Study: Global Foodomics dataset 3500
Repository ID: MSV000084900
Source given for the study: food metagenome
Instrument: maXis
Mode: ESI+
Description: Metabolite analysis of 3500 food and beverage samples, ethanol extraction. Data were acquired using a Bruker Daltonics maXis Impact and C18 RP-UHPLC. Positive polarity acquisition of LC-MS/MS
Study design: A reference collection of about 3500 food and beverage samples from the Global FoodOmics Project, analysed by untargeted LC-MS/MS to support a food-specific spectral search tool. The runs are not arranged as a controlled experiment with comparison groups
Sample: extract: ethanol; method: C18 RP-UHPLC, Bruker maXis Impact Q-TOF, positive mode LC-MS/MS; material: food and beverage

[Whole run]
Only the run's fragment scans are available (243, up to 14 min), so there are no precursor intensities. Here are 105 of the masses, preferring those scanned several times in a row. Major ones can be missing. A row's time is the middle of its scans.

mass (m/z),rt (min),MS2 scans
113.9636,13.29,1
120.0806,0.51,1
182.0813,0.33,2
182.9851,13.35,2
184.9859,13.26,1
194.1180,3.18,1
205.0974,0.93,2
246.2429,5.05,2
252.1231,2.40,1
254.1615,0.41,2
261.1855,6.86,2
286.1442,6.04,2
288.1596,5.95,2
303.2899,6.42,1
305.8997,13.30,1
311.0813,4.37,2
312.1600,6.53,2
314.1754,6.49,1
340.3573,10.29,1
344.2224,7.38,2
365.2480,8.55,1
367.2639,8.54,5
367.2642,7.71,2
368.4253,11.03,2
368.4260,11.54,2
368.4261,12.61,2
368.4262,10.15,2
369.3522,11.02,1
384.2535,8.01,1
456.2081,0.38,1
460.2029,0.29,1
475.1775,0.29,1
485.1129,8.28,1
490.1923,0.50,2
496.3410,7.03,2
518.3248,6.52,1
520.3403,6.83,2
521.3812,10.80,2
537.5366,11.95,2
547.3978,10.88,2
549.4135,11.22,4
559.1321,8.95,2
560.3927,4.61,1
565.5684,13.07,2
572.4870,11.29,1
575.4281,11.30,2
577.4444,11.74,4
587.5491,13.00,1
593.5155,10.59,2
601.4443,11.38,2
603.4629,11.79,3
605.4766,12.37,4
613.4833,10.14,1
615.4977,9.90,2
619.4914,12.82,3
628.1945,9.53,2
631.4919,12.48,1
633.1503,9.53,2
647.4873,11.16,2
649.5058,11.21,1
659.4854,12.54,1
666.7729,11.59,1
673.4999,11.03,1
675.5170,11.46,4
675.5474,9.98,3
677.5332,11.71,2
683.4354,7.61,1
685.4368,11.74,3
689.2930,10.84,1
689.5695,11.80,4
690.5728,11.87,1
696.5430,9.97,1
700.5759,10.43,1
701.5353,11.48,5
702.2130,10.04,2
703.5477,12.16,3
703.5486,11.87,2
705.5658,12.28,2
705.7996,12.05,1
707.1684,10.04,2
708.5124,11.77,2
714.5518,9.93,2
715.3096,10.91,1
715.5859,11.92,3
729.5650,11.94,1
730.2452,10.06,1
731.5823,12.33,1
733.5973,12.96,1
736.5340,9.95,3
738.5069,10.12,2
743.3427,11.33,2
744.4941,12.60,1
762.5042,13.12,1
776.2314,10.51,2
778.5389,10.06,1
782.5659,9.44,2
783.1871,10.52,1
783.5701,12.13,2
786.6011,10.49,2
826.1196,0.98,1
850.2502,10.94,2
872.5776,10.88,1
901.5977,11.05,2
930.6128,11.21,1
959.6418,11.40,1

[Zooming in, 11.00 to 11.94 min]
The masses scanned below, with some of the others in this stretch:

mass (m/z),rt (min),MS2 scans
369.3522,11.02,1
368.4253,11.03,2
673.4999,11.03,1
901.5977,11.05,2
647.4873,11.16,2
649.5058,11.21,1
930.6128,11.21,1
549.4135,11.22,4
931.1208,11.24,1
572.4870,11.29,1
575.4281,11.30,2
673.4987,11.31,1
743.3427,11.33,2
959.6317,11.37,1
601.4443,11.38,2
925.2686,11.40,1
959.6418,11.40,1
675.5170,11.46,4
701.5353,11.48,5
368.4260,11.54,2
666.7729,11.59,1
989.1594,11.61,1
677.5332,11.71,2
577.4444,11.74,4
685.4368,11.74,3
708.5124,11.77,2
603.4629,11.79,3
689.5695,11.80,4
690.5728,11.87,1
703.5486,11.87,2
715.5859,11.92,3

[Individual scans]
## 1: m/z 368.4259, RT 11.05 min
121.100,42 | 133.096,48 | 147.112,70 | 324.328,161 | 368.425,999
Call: Best ion formula, uncertain: C25H54N+.

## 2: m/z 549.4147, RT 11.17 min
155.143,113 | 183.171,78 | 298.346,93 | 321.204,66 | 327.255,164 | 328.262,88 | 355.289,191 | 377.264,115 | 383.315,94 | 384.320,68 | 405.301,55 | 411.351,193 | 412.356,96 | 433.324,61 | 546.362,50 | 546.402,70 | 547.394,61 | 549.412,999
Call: The ion is C31H58NaO6+. This scan alone may not settle the call.

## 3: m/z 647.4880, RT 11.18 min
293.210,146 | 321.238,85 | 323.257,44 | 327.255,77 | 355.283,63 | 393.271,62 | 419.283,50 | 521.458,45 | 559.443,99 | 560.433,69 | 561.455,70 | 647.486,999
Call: Best ion formula, uncertain: C37H68NaO7+.
Peak assignments: 327.255 = C19H35O4+; 521.458 = C33H61O4+ (loss of C4H7NaO3); 561.455 = C35H61O5+; 647.486 = C37H68NaO7+ precursor

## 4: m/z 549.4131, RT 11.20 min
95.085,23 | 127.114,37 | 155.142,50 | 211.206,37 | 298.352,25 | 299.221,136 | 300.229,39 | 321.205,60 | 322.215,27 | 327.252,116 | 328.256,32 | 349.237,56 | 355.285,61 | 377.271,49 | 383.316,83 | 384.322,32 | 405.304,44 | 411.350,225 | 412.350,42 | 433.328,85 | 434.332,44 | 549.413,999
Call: The ion is C31H58NaO6+. Likely class: Glycerolipids.
Peak assignments: 95.085 = C7H11+; 155.142 = C10H19O+; 211.206 = C14H27O+; 321.205 = C17H30NaO4+; 355.285 = C21H39O4+ (loss of C10H19NaO2); 383.316 = C23H43O4+ (loss of C8H15NaO2); 433.328 = C25H46NaO4+ (loss of C6H12O2); 549.413 = C31H58NaO6+ precursor

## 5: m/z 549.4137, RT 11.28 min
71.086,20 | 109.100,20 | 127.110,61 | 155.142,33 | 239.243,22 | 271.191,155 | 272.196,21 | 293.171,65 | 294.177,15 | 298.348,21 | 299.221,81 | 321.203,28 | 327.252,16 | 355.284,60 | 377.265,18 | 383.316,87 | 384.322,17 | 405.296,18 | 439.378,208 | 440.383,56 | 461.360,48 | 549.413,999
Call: Best ion formula, uncertain: C31H58NaO6+.
Peak assignments: 71.086 = C5H11+; 155.142 = C10H19O+; 271.191 = C15H27O4+; 293.171 = C15H26NaO4+; 321.203 = C17H30NaO4+; 355.284 = C21H39O4+ (loss of C10H19NaO2); 377.265 = C21H38NaO4+ (loss of C10H20O2); 383.316 = C23H43O4+ (loss of C8H15NaO2); 405.296 = C23H42NaO4+ (loss of C8H16O2); 549.413 = C31H58NaO6+ precursor

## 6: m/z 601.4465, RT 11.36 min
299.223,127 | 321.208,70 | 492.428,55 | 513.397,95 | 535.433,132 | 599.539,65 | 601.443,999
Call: Best ion formula, uncertain: C35H62NaO6+.
Peak assignments: 299.223 = C17H31O4+; 492.428 = C33H57NaO+•; 513.397 = C33H53O4+; 601.443 = C35H62NaO6+ precursor

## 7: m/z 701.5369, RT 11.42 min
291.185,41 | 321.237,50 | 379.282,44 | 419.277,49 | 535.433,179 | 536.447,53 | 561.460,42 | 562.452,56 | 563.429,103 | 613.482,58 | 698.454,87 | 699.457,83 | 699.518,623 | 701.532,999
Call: Best ion formula, uncertain: C41H74NaO7+. This scan alone may not settle the call.

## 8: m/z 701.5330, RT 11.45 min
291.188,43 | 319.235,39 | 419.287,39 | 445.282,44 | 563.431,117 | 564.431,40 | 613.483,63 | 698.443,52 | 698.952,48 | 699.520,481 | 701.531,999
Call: Best ion formula, uncertain: C41H74NaO7+. This scan alone may not settle the call.

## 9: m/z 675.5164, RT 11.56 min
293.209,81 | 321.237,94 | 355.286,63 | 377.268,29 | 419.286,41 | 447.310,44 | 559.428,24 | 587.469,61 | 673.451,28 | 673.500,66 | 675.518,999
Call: Best ion formula, uncertain: C39H72NaO7+.
Peak assignments: 293.209 = C16H30NaO3+; 355.286 = C21H39O4+; 447.310 = C25H44NaO5+; 587.469 = C37H63O5+; 675.518 = C39H72NaO7+ precursor

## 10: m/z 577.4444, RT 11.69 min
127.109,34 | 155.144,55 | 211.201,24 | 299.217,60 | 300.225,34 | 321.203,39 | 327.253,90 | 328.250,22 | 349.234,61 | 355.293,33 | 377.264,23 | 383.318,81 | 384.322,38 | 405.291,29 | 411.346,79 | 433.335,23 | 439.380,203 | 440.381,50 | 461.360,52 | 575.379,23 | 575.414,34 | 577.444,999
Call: Best ion formula, uncertain: C33H62NaO6+.
Peak assignments: 155.144 = C10H19O+; 321.203 = C17H30NaO4+; 327.253 = C19H35O4+; 349.234 = C19H34NaO4+; 377.264 = C21H38NaO4+; 439.380 = C27H51O4+ (loss of C6H11NaO2); 461.360 = C27H50NaO4+ (loss of C6H12O2); 577.444 = C33H62NaO6+ precursor

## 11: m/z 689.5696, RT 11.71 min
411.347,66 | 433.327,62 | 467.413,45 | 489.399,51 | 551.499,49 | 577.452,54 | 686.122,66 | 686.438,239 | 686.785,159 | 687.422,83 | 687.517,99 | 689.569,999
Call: Best ion formula, uncertain: C41H78NaO6+.

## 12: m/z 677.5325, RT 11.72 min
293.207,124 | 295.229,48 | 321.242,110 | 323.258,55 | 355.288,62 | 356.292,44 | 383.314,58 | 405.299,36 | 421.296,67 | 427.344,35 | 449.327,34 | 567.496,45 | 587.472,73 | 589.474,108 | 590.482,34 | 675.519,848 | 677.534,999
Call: Best ion formula, uncertain: C39H74NaO7+.

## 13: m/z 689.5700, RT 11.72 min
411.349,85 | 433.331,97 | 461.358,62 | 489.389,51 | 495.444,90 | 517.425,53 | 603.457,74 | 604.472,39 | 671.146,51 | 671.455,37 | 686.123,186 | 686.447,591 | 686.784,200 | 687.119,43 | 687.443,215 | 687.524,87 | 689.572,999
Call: The ion is C41H78NaO6+. Much of the strong signal is not assigned to this ion.

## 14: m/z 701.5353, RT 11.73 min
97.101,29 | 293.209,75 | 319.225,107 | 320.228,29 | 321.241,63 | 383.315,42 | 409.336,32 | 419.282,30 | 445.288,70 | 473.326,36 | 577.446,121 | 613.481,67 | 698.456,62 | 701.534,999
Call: Best ion formula, uncertain: C41H74NaO7+.
Peak assignments: 97.101 = C7H13+; 293.209 = C16H30NaO3+; 319.225 = C18H32NaO3+; 419.282 = C25H39O5+; 473.326 = C27H46NaO5+; 701.534 = C41H74NaO7+ precursor

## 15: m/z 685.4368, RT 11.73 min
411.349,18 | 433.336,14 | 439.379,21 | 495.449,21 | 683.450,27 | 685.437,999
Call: The ion is C42H63NaO4P+. This ion alone may not settle the call.

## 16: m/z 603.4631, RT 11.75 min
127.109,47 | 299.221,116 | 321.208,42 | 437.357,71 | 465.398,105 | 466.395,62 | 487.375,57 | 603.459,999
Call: Best ion formula, uncertain: C35H64NaO6+. This scan alone may not settle the call.

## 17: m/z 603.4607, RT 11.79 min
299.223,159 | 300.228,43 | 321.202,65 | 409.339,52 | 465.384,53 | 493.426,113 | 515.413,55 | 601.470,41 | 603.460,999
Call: Best ion formula, uncertain: C35H64NaO6+.
Peak assignments: 299.223 = C17H31O4+; 321.202 = C17H30NaO4+; 493.426 = C31H57O4+ (loss of C4H7NaO2); 603.460 = C35H64NaO6+ precursor

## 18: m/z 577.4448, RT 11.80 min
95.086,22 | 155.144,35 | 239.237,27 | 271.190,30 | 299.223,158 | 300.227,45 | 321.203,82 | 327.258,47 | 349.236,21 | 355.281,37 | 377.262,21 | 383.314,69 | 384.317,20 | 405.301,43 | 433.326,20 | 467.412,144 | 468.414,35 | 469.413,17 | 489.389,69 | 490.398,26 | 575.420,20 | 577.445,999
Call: Best ion formula, uncertain: C33H62NaO6+.
Peak assignments: 95.086 = C7H11+; 155.144 = C10H19O+; 239.237 = C16H31O+; 271.190 = C15H27O4+; 299.223 = C17H31O4+; 321.203 = C17H30NaO4+; 349.236 = C19H34NaO4+; 355.281 = C19H40NaO4+; 467.412 = C29H55O4+ (loss of C4H7NaO2); 489.389 = C29H54NaO4+ (loss of C4H8O2); 577.445 = C33H62NaO6+ precursor

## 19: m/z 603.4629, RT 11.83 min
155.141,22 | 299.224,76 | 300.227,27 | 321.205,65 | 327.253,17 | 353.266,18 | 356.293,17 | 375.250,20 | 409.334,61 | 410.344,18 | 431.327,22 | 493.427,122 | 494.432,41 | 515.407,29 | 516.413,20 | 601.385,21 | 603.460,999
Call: Ion C35H64NaO6+, likely [M+Na]+ of C35H64O6; structure open. Likely class: Glycerolipids. This scan alone may not settle the call.
Peak assignments: 327.253 = C19H35O4+; 353.266 = C19H38NaO4+; 375.250 = C21H36NaO4+; 409.334 = C25H45O4+ (loss of C10H19NaO2); 493.427 = C31H57O4+ (loss of C4H7NaO2); 515.407 = C31H56NaO4+ (loss of C4H8O2); 603.460 = C35H64NaO6+ precursor

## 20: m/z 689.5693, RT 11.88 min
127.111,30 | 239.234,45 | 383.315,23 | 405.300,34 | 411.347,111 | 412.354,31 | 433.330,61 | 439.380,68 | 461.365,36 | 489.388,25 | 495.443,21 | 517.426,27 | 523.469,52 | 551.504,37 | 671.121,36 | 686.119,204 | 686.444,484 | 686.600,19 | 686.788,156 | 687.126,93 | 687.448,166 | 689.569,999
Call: The ion is C41H78NaO6+.

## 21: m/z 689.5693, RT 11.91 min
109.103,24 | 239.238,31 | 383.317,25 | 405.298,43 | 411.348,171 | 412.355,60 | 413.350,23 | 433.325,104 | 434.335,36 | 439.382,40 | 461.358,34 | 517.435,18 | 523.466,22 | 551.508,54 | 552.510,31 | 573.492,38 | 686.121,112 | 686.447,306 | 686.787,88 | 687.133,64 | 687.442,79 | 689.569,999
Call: The ion is C41H78NaO6+. This scan alone may not settle the call.

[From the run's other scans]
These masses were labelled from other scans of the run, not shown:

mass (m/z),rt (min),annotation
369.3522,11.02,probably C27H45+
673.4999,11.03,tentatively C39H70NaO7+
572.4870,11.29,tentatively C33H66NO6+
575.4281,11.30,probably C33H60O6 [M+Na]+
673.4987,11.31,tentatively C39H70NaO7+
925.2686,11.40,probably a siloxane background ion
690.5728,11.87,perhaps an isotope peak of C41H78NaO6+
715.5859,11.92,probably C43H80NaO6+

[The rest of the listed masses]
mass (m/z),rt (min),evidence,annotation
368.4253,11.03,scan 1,tentatively C25H54N+
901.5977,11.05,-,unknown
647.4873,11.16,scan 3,tentatively C37H68NaO7+
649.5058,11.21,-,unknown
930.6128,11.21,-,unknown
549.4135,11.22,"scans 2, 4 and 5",probably C31H58NaO6+
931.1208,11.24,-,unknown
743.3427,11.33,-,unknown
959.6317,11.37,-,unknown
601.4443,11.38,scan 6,tentatively C35H62NaO6+
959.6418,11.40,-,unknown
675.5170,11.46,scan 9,tentatively C39H72NaO7+
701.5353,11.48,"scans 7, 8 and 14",tentatively C41H74NaO7+
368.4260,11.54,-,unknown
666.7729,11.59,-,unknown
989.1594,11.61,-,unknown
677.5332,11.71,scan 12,tentatively C39H74NaO7+
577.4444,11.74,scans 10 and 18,tentatively C33H62NaO6+
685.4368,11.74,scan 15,probably C42H63NaO4P+
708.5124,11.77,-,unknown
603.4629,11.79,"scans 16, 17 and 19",probably C35H64O6 [M+Na]+
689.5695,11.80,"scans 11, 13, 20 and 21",tentatively C41H78NaO6+
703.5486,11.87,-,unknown